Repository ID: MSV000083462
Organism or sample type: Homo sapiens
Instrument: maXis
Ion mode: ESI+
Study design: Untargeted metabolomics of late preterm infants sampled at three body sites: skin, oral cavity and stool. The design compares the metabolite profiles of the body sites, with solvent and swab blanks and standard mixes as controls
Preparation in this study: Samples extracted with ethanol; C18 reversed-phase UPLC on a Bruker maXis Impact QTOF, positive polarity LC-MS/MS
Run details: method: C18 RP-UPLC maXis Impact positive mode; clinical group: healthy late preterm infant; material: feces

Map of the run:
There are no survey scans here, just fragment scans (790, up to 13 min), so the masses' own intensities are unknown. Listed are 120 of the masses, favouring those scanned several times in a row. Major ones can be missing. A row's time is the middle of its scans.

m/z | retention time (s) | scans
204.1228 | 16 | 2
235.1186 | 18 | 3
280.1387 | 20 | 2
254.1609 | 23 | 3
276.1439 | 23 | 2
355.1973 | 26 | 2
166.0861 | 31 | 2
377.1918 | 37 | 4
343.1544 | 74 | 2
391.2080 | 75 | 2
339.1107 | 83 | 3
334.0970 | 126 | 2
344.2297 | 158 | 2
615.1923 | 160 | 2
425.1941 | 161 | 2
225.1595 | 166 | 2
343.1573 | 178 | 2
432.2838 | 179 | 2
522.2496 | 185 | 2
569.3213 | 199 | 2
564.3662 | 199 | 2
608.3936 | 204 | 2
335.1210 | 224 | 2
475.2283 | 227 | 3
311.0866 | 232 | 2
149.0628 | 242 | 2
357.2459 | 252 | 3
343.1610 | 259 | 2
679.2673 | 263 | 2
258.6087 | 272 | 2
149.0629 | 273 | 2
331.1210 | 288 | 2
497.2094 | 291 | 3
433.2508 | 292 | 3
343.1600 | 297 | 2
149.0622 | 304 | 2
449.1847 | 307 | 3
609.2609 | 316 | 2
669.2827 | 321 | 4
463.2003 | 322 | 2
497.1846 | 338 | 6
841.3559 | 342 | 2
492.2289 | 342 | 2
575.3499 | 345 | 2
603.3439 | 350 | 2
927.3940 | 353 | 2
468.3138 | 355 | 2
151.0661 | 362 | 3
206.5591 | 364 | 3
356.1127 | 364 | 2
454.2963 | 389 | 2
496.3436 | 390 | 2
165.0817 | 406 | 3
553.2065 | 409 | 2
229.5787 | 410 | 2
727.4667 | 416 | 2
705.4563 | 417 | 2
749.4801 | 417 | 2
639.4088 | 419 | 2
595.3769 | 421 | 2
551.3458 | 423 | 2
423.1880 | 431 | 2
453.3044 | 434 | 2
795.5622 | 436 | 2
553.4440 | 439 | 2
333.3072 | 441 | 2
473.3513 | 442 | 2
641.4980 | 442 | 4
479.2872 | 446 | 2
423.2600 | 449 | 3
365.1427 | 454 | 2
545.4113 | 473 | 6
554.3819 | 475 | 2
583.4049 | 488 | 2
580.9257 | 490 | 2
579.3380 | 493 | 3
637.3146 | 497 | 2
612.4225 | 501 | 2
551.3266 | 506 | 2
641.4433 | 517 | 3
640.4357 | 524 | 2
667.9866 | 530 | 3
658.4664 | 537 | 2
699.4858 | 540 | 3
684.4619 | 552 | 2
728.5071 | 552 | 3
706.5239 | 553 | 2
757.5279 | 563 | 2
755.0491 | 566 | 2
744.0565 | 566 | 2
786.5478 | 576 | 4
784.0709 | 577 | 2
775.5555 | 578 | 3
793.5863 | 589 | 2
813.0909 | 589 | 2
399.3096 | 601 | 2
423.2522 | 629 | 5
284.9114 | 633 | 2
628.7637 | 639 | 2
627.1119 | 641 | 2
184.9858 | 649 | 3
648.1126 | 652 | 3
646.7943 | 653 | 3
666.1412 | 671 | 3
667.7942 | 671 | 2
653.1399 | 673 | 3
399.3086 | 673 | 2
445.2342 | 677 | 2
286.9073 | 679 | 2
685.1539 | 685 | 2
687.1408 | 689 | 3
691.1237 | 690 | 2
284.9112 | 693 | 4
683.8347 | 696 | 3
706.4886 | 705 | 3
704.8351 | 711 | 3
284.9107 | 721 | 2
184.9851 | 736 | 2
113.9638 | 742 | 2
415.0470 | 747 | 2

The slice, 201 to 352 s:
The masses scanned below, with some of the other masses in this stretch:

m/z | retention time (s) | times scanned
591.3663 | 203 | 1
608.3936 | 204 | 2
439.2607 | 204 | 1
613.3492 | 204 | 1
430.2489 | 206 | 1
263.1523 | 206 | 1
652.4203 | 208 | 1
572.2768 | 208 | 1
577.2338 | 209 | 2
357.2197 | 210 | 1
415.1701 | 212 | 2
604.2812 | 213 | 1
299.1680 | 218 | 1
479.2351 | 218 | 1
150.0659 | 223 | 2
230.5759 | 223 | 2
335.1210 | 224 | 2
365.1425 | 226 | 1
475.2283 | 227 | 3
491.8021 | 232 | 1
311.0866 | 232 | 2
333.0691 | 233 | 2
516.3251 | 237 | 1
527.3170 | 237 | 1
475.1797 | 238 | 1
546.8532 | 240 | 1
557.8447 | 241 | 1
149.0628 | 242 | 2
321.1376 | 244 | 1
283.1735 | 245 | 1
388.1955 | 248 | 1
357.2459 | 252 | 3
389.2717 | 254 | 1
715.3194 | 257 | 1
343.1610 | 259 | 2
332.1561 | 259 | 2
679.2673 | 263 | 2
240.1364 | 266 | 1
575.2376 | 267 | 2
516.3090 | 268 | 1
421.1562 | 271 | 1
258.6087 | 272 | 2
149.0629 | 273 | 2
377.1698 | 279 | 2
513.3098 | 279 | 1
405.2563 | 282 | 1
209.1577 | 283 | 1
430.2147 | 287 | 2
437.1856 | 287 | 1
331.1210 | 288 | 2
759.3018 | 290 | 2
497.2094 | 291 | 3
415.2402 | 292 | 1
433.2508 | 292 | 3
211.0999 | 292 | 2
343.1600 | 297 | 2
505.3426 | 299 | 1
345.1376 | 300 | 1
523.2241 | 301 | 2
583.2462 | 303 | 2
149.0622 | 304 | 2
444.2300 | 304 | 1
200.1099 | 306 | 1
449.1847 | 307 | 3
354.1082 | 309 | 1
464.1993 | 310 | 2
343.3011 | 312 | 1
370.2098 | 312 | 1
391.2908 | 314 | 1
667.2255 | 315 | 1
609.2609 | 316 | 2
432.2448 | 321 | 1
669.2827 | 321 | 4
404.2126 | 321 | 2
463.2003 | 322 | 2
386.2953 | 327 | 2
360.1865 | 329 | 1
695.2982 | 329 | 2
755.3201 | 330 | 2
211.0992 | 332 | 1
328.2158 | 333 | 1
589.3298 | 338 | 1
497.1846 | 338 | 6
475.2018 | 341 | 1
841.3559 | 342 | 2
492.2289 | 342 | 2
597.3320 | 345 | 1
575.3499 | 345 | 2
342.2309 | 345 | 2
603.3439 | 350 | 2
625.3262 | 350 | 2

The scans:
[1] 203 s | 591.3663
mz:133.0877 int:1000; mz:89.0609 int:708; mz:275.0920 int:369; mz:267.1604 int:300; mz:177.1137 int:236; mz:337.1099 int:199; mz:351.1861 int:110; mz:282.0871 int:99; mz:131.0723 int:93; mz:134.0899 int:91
Tentatively HO-PEG13-OH, OCCOCCOCCOCCOCCOCCOCCOCCOCCOCCOCCOCCOCCO (C26H54O14, [M+H]+). This scan alone may not settle the call. (p = 0.53).
Chance of each structure for C26H54O14 [M+H]+:
  HO-PEG13-OH, OCCOCCOCCOCCOCCOCCOCCOCCOCCOCCOCCOCCOCCO: 53%
  something else: 47%
Fragment ions:
  275.0920 C15H15O5+
  267.1604 C15H23O4+
  177.1137 C8H17O4+
  133.0877 C6H13O3+
  131.0723 C6H11O3+
  89.0609 C4H9O2+

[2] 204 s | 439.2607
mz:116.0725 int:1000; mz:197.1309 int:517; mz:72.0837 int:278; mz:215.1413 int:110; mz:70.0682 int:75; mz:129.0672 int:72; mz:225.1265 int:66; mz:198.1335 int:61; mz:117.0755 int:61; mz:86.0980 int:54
Likely formula C21H34N4O6 ([M+H]+, ion C21H35N4O6+). This scan alone may not settle the call. (p = 0.76).
Fragment ions:
  215.1413 C10H19N2O3+
  197.1309 C10H17N2O2+
  129.0672 C5H9N2O2+
  116.0725 C5H10NO2+
  86.0980 C5H12N+

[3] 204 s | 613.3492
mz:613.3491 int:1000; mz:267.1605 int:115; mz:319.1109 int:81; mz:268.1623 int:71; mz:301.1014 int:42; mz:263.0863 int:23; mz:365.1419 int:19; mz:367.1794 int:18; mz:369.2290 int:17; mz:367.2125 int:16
Comes out with scan 1, and the two masses fit one molecule, C26H54O14, as [M+H]+ there and [M+Na]+ here. The ion is then C26H54NaO14+.

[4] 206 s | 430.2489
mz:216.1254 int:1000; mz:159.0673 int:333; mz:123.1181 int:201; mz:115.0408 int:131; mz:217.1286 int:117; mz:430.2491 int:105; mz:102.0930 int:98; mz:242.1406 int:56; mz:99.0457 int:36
[M+H]+ of C21H35NO8, probably COC(=O)CCC(=O)OCCN1C(C)(C)CC(OC(=O)CCC(=O)OC)CC1(C)C. (p = 0.78). Class: Carboxylic acids and derivatives.
Chance of each structure for C21H35NO8 [M+H]+:
  COC(=O)CCC(=O)OCCN1C(C)(C)CC(OC(=O)CCC(=O)OC)CC1(C)C: 78%
  something else: 22%
Fragment ions:
  242.1406 C12H20NO4+
  216.1254 C10H18NO4+
  159.0673 C7H11O4+ from *CCOC(=O)CCC(=O)OC
  123.1181 C9H15+
  115.0408 C5H7O3+ from *C(=O)CCC(=O)OC
  102.0930 C5H12NO+

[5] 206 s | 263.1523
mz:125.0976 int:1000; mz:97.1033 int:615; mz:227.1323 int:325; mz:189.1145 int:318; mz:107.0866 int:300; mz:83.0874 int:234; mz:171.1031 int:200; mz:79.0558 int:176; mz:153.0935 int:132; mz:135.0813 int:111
Probably MG 9:1;O2, C12H22O6, as [M+H]+. (p = 0.76).
Fragment ions:
  189.1145 C9H17O4+ (C3H6O2 lost)
  171.1031 C9H15O3+ (C3H8O3 lost)
  153.0935 C9H13O2+
  135.0813 C9H11O+
  125.0976 C8H13O+
  107.0866 C8H11+
  97.1033 C7H13+
  83.0874 C6H11+
  79.0558 C6H7+

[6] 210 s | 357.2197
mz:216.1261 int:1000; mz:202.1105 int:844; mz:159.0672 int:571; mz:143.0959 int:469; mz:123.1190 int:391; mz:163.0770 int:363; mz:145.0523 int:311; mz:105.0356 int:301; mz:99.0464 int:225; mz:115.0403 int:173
Likely magnesium adduct ion: MgC17H34N2O2Cl+. (p = 0.51)

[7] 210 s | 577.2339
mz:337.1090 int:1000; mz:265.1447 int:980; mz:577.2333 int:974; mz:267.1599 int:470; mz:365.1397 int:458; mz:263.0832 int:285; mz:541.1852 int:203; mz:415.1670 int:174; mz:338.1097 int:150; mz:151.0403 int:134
Likely formula C27H38O12 ([M+Na]+, ion C27H38NaO12+). This ion alone may not settle the call. (p = 0.81).
Fragment ions:
  577.2333 C27H38NaO12+ precursor
  151.0403 C8H7O3+

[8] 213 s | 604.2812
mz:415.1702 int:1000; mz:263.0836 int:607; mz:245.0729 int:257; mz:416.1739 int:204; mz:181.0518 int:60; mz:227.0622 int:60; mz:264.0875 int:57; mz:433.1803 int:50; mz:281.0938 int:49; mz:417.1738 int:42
Ion formula probably C30H39N5NaO7+. This ion alone may not settle the call. (p = 0.67)

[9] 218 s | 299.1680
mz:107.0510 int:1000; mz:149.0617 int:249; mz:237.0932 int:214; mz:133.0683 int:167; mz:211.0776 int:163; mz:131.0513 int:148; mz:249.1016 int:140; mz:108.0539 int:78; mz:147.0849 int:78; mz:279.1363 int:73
Ion formula probably C19H23O3+. This scan alone may not settle the call. (p = 0.88).
Fragment ions:
  237.0932 C16H13O2+
  211.0776 C14H11O2+ (C5H12O lost)
  149.0617 C9H9O2+
  131.0513 C9H7O+
  107.0510 C7H7O+

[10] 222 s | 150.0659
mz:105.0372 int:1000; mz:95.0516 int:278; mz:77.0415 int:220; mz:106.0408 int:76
Ion formula probably C7H8N3O+. This scan alone may not settle the call. Some main peaks are unassigned, so the spectrum may be mixed.

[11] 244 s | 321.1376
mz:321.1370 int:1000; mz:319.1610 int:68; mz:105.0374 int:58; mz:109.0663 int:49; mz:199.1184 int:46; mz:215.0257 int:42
Ion formula probably C17H21O6+. This scan alone may not settle the call.

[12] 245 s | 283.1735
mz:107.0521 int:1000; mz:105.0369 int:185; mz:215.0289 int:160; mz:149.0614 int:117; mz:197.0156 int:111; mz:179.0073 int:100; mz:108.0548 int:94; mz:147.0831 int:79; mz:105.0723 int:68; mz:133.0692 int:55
Ion formula probably C12H27O7+. May be an in-source fragment. Some main peaks are unassigned, so the spectrum may be mixed.

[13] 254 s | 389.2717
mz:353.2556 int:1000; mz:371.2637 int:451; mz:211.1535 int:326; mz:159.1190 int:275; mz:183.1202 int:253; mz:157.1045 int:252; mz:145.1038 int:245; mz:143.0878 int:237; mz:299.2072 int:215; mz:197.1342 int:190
Ion formula probably C24H37O4+.

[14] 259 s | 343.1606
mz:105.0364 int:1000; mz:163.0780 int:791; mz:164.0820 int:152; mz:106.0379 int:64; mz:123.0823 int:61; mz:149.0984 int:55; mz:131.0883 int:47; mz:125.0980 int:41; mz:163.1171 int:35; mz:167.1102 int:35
Ion formula probably C18H20FN4O2+. This scan alone may not settle the call. (p = 0.66).
Fragment ions:
  131.0883 C7H12FO+
  125.0980 C8H13O+
  105.0364 C4H6FO2+

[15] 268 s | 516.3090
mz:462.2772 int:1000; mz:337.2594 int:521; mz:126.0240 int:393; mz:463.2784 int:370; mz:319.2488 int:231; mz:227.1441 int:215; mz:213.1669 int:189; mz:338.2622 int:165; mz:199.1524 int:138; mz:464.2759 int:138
Ion formula probably C26H47NO7P+. This scan alone may not settle the call. (p = 0.58).
Chance of each structure for C26H46NO7P [M+H]+:
  N-(2-phosphonoethyl)cholamide, CC(CCC(=O)NCCP(=O)(O)O)C1CCC2C3C(O)CC4CC(O)CCC4(C)C3CC(O)C12C: 23%
  CCP(=O)(O)ONC(=O)CCC(C)C1CCC2C3C(O)CC4CC(O)CCC4(C)C3CC(O)C12C: 8%
  something else: 69%
Fragment ions:
  464.2759 C22H43NO7P+ (C4H4 lost)
  462.2772 C26H41NO4P+ (3 H2O lost)
  213.1669 C16H21+

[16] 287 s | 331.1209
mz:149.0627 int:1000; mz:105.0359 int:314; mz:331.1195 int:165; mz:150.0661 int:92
Ion formula probably C18H19O6+. This scan alone may not settle the call. Some main peaks are unassigned, so the spectrum may be mixed.

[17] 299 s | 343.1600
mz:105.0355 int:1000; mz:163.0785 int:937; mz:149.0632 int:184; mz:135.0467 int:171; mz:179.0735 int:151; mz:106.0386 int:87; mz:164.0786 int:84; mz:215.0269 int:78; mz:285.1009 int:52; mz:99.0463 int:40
Ion formula probably C20H24ClN2O+. This scan alone may not settle the call. (p = 0.59).
Fragment ions:
  215.0269 C13H8ClO+
  105.0355 C7H5O+

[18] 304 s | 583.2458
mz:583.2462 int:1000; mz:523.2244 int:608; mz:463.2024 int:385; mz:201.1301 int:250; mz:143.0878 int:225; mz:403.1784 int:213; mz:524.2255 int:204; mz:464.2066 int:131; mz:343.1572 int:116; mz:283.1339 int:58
Ion formula probably C28H39O13+. This scan alone may not settle the call. (p = 0.63).
Fragment ions:
  583.2462 C28H39O13+ precursor
  523.2244 C26H35O11+ (C2H4O2 lost)
  463.2024 C24H31O9+
  403.1784 C22H27O7+
  343.1572 C20H23O5+
  283.1339 C18H19O3+
  201.1301 C14H17O+
  143.0878 C11H11+

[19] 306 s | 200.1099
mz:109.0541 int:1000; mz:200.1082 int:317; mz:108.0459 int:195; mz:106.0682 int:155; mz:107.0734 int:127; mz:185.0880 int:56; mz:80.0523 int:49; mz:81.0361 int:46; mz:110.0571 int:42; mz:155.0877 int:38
Tentatively 3-(4-methylanilino)phenol, Cc1ccc(Nc2cccc(O)c2)cc1 or a related isomer (C13H13NO, [M+H]+). (p = 0.51). Class: Benzene and substituted derivatives.
Fragment ions:
  200.1082 C13H14NO+ precursor
  108.0459 C6H6NO+ (C7H8 lost)

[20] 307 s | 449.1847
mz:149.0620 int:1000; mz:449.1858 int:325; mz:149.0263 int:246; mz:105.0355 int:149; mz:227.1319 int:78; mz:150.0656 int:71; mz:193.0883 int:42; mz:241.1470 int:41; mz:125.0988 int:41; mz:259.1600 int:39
Ion formula probably C21H30NaO9+. This scan alone may not settle the call. (p = 0.78).
Fragment ions:
  241.1470 C13H21O4+
  193.0883 C11H13O3+
  149.0620 C9H9O2+
  105.0355 C7H5O+

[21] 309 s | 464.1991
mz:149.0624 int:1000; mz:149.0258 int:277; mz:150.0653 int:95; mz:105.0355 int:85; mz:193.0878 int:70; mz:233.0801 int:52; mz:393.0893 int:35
Composition C23H30NO9+; not identified further. Some main peaks are unassigned, so the spectrum may be mixed.

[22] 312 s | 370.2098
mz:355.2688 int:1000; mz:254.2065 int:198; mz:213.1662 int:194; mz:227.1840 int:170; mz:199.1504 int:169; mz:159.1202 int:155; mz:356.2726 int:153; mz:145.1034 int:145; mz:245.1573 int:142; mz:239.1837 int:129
Composition C19H32NO4S+; not identified further. This scan alone may not settle the call. (p = 0.90).
Fragment ions:
  239.1837 C15H27S+
  227.1840 C14H27S+
  159.1202 C9H19S+

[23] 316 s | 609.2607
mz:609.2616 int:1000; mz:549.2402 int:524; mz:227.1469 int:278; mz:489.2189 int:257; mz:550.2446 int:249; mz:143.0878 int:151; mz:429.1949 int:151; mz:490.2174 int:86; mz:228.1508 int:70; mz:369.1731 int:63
Likely formula C28H42O13 ([M+Na]+, ion C28H42NaO13+). This scan alone may not settle the call. (p = 0.73).
Fragment ions:
  609.2616 C28H42NaO13+ precursor
  549.2402 C28H37O11+
  489.2189 C26H33O9+
  143.0878 C11H11+

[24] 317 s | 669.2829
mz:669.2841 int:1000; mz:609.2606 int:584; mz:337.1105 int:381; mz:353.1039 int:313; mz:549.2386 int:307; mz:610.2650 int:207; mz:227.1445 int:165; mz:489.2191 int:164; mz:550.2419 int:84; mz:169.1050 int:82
Ion formula probably C30H46NaO15+. This scan alone may not settle the call. (p = 0.65).
Fragment ions:
  489.2191 C19H37O14+
  227.1445 C16H19O+

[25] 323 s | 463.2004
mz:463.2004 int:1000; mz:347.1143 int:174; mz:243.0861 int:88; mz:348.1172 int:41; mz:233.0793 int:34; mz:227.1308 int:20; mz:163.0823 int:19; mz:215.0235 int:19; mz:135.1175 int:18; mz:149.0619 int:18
Ion formula probably C22H32NaO9+. This scan alone may not settle the call. (p = 0.62).
Fragment ions:
  463.2004 C22H32NaO9+ precursor
  347.1143 C16H20NaO7+
  227.1308 C12H19O4+
  149.0619 C9H9O2+
  135.1175 C10H15+

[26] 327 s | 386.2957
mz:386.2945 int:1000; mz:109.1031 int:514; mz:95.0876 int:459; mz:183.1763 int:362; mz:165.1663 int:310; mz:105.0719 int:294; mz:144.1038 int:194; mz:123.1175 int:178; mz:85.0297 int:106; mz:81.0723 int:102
Likely formula C21H39NO5 ([M+H]+, ion C21H40NO5+). (p = 0.83).
Fragment ions:
  386.2945 C21H40NO5+ precursor
  183.1763 C12H23O+
  165.1663 C12H21+
  144.1038 C7H14NO2+
  123.1175 C9H15+
  109.1031 C8H13+
  105.0719 C8H9+
  95.0876 C7H11+
  85.0297 C4H5O2+

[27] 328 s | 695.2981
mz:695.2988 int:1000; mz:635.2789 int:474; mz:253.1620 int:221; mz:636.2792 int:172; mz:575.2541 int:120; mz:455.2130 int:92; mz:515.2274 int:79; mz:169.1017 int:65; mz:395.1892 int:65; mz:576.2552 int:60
Ion formula probably C32H48NaO15+. This scan alone may not settle the call. (p = 0.59).
Fragment ions:
  695.2988 C32H48NaO15+ precursor
  635.2789 C32H43O13+
  515.2274 C26H36NaO9+
  253.1620 C18H21O+
  169.1017 C13H13+

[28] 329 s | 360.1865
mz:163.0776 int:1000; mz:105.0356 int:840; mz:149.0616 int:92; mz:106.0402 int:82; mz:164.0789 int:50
Tentatively Di(propylene glycol) dibenzoate, CC(COCC(C)OC(=O)c1ccccc1)OC(=O)c1ccccc1 (C20H22O5, [M+NH4]+). (p = 0.63). Class: Benzene and substituted derivatives.
Chance of each structure for C20H22O5 [M+NH4]+:
  Di(propylene glycol) dibenzoate, CC(COCC(C)OC(=O)c1ccccc1)OC(=O)c1ccccc1: 63%
  2-(2-benzoyloxypropoxy)propyl benzoate, CC(COC(=O)c1ccccc1)OCC(C)OC(=O)c1ccccc1: 14%
  2-(1-benzoyloxypropan-2-yloxy)propyl benzoate, CC(COC(=O)c1ccccc1)OC(C)COC(=O)c1ccccc1: 6%
  3-(3-benzoyloxypropoxy)propyl benzoate, O=C(OCCCOCCCOC(=O)c1ccccc1)c1ccccc1: 4%
  something else: 13%
Fragment ions:
  163.0776 C10H11O2+
  149.0616 C9H9O2+
  105.0356 C7H5O+

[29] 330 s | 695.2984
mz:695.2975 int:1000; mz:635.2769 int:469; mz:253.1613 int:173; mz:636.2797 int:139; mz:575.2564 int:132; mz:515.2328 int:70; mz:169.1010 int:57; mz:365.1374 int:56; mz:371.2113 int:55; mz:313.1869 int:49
Ion formula probably C32H48NaO15+. This scan alone may not settle the call. (p = 0.61).
Fragment ions:
  695.2975 C32H48NaO15+ precursor
  575.2564 C30H39O11+
  371.2113 C19H31O7+
  313.1869 C13H29O8+
  253.1613 C18H21O+

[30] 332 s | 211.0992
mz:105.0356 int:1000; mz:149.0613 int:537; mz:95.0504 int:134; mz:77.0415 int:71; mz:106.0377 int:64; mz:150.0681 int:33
Tentatively 2-(2-Hydroxyethoxy)ethyl benzoate, O=C(OCCOCCO)c1ccccc1 or a related isomer (C11H14O4, [M+H]+). (p = 0.52). Class: Benzene and substituted derivatives.
Chance of each structure for C11H14O4 [M+H]+:
  2-(2-Hydroxyethoxy)ethyl benzoate, O=C(OCCOCCO)c1ccccc1: 41%
  something else: 59%
Fragment ions:
  149.0613 C9H9O2+ (C2H6O2 lost)
  105.0356 C7H5O+
  95.0504 C6H7O+

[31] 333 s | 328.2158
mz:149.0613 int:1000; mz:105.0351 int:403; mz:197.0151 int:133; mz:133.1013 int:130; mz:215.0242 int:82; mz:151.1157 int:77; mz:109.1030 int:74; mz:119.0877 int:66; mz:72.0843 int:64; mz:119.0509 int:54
Ion formula probably C17H30NO5+. This scan alone may not settle the call. (p = 0.83).
Fragment ions:
  149.0613 C9H9O2+
  133.1013 C10H13+
  119.0877 C9H11+
  119.0509 C8H7O+
  109.1030 C8H13+
  105.0351 C7H5O+

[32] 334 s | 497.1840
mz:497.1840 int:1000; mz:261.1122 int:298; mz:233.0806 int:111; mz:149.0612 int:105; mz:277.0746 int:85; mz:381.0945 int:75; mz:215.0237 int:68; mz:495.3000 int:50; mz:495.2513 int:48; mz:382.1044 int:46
Likely formula C25H30O9 ([M+Na]+, ion C25H30NaO9+). (p = 0.82). Class: Benzene and substituted derivatives. This scan alone may not settle the call.
Fragment ions:
  497.1840 C25H30NaO9+ precursor
  381.0945 C19H18NaO7+
  277.0746 C14H13O6+
  149.0612 C9H9O2+

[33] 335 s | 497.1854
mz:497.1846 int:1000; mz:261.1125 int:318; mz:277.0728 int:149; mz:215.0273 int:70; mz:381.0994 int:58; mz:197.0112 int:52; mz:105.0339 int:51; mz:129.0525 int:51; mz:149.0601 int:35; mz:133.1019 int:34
Likely formula C25H30O9 ([M+Na]+, ion C25H30NaO9+). (p = 0.80). Class: Benzene and substituted derivatives. This scan alone may not settle the call.
Fragment ions:
  497.1846 C25H30NaO9+ precursor
  381.0994 C19H18NaO7+
  197.0112 C8H5O6+
  149.0601 C9H9O2+
  133.1019 C10H13+
  129.0525 C4H10NaO3+
  105.0339 C7H5O+

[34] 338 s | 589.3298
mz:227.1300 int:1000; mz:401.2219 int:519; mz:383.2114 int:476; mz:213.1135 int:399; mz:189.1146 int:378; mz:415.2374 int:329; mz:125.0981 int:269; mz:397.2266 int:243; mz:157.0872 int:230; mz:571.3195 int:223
Ion formula probably C29H49O12+. This ion alone may not settle the call. (p = 0.74).
Fragment ions:
  571.3195 C29H47O11+ (H2O lost)
  415.2374 C21H35O8+
  401.2219 C20H33O8+
  397.2266 C21H33O7+
  383.2114 C20H31O7+
  227.1300 C12H19O4+
  213.1135 C11H17O4+
  189.1146 C9H17O4+
  157.0872 C8H13O3+
  125.0981 C8H13O+

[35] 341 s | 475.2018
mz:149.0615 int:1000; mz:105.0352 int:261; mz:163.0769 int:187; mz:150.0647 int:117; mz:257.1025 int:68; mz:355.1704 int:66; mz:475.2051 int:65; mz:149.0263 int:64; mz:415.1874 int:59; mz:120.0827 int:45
Appears at about the same time as scan 32, and together they fit one molecule, C25H30O9, as [M+Na]+ there and [M+H]+ here. So this ion is probably C25H31O9+.
Fragment ions:
  257.1025 C12H17O6+
  163.0769 C10H11O2+
  149.0615 C9H9O2+
  105.0352 C7H5O+

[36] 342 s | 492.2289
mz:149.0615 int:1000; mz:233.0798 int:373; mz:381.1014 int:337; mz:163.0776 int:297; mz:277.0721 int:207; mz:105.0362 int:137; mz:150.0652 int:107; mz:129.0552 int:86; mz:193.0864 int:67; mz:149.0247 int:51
Appears at about the same time as scan 32, and the two masses fit one molecule, C25H30O9, as [M+Na]+ there and [M+NH4]+ here. That would make the ion C25H34NO9+.
Fragment ions:
  277.0721 C14H13O6+
  233.0798 C13H13O4+
  193.0864 C11H13O3+
  163.0776 C10H11O2+
  149.0615 C9H9O2+
  149.0247 C8H5O3+
  129.0552 C6H9O3+

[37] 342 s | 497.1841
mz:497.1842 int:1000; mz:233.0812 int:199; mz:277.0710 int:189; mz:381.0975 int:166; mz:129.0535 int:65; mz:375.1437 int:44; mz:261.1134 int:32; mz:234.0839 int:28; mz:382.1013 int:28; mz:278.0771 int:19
Likely formula C25H30O9 ([M+Na]+, ion C25H30NaO9+). (p = 0.81). Class: Benzene and substituted derivatives. This scan alone may not settle the call.
Fragment ions:
  497.1842 C25H30NaO9+ precursor
  381.0975 C19H18NaO7+

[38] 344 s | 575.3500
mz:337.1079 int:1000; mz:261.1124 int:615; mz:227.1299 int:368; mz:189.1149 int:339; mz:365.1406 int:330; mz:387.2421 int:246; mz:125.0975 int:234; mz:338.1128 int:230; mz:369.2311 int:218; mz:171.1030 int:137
Ion formula probably C29H51O11+. This scan alone may not settle the call. (p = 0.60).
Fragment ions:
  387.2421 C20H35O7+
  369.2311 C20H33O6+
  261.1124 C15H17O4+
  227.1299 C12H19O4+
  189.1149 C9H17O4+
  171.1030 C9H15O3+
  125.0975 C8H13O+

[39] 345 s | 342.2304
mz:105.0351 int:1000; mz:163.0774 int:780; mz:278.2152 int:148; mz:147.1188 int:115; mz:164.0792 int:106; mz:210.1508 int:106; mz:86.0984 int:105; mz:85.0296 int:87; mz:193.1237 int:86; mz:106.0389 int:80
Ion formula probably C18H32NO5+. This scan alone may not settle the call. (p = 0.71).
Chance of each structure for C18H28O5 [M+NH4]+:
  2-[2-(2-ethoxypropoxy)propoxy]propyl benzoate, CCOC(C)COC(C)COC(C)COC(=O)c1ccccc1: 15%
  CC(C)OCC(C)OCCOCC(C)OC(=O)c1ccccc1: 3%
  something else: 82%
Fragment ions:
  278.2152 C17H28NO2+ (CH2O2 + H2O lost)
  210.1508 C12H20NO2+
  193.1237 C12H17O2+
  163.0774 C10H11O2+
  147.1188 C11H15+
  105.0351 C7H5O+
  85.0296 C4H5O2+

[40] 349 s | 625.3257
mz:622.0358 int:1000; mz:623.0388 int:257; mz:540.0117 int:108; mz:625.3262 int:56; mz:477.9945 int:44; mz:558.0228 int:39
Ion formula probably C30H50NaO12+. This scan alone may not settle the call. Some main peaks are unassigned, so the spectrum may be mixed.

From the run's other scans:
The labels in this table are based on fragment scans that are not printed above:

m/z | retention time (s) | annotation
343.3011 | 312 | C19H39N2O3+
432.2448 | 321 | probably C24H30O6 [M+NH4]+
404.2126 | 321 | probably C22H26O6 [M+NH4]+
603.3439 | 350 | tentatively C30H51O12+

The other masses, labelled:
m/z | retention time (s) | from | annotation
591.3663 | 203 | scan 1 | tentatively HO-PEG13-OH, C26H54O14 [M+H]+, usually a lab contaminant
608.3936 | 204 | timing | probably [M+NH4]+ of the molecule that gives 591.3663 (tentatively HO-PEG13-OH), usually a lab contaminant
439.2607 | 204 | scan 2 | probably C21H34N4O6 [M+H]+
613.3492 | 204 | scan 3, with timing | probably [M+Na]+ of the molecule that gives 591.3663 (tentatively HO-PEG13-OH), usually a lab contaminant
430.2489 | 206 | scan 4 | likely COC(=O)CCC(=O)OCCN1C(C)(C)CC(OC(=O)CCC(=O)OC)CC1(C)C, C21H35NO8 [M+H]+, usually a lab contaminant
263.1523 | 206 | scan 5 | likely MG 9:1;O2, C12H22O6 [M+H]+
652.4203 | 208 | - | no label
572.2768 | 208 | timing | probably [M+NH4]+ of the molecule that gives 577.2338 (C27H38O12)
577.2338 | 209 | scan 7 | probably C27H38O12 [M+Na]+
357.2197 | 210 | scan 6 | probably a magnesium adduct ion
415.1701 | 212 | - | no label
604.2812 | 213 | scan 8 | tentatively C30H39N5NaO7+
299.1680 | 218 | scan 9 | tentatively C19H23O3+
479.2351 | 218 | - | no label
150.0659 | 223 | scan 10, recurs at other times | tentatively C7H8N3O+ (the spectrum may be mixed) (perhaps background, or a peak's tail)
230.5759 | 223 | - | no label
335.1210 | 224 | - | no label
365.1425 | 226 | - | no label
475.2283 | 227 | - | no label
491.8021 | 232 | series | likely a PEG-type polymer or detergent, in a series 44.026 Da apart in neutral mass
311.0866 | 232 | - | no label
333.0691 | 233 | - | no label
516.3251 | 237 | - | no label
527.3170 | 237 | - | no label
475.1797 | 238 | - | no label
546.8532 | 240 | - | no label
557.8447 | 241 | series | likely a PEG-type polymer or detergent, in a series 44.026 Da apart in neutral mass
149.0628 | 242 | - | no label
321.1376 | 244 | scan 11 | tentatively C17H21O6+
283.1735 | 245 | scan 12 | tentatively C12H27O7+ (the spectrum may be mixed)
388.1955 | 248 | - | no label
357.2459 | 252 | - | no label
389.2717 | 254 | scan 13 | tentatively C24H37O4+
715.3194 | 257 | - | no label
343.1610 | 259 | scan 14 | tentatively C18H20FN4O2+
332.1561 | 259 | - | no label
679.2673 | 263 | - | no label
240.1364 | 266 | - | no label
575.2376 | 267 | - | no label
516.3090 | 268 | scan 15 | tentatively C26H47NO7P+
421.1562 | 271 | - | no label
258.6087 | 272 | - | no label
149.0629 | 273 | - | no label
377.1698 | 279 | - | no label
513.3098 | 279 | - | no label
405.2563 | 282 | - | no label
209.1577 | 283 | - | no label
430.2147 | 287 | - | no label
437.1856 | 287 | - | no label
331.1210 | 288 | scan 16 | tentatively C18H19O6+ (the spectrum may be mixed)
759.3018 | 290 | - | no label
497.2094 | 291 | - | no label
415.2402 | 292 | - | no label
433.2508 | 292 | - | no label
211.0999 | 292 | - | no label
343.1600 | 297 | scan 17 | tentatively C20H24ClN2O+
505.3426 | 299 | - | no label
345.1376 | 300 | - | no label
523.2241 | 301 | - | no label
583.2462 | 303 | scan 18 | tentatively C28H39O13+
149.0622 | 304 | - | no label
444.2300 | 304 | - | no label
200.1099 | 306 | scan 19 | tentatively 3-(4-methylanilino)phenol or an isomer, C13H13NO [M+H]+
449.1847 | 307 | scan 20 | tentatively C21H30NaO9+
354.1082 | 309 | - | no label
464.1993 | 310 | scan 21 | probably C23H30NO9+ (the spectrum may be mixed)
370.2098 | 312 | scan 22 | probably C19H32NO4S+
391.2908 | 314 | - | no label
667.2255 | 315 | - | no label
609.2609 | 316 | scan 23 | probably C28H42O13 [M+Na]+
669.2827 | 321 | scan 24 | tentatively C30H46NaO15+
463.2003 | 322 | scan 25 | tentatively C22H32NaO9+
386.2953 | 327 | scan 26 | probably C21H39NO5 [M+H]+
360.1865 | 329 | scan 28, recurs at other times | tentatively Di(propylene glycol) dibenzoate, C20H22O5 [M+NH4]+, usually a lab contaminant (perhaps background, or a peak's tail)
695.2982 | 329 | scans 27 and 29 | tentatively C32H48NaO15+
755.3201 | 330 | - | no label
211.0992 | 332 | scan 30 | tentatively 2-(2-Hydroxyethoxy)ethyl benzoate or an isomer, C11H14O4 [M+H]+, usually a lab contaminant
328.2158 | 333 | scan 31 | tentatively C17H30NO5+
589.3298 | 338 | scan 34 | tentatively C29H49O12+
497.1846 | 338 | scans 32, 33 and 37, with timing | probably [M+Na]+ of the molecule that gives 475.2018 (C25H30O9)
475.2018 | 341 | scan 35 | probably C25H30O9 [M+H]+
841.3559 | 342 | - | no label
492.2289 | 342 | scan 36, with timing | probably [M+NH4]+ of the molecule that gives 475.2018 (C25H30O9)
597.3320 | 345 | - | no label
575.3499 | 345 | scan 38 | tentatively C29H51O11+
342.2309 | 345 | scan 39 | tentatively C18H32NO5+
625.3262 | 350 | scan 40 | tentatively C30H50NaO12+ (the spectrum may be mixed)

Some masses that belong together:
- At 203 s, 3 masses probably come from one molecule, tentatively HO-PEG13-OH (C26H54O14), usually a lab contaminant: 591.3663 [M+H]+, 613.3492 [M+Na]+ and 608.3936 [M+NH4]+.
- At 209 s, 2 masses probably come from one molecule, C27H38O12: 577.2338 [M+Na]+ and 572.2768 [M+NH4]+.
- At 341 s, 3 masses probably come from one molecule, C25H30O9: 475.2018 [M+H]+, 497.1846 [M+Na]+ and 492.2289 [M+NH4]+.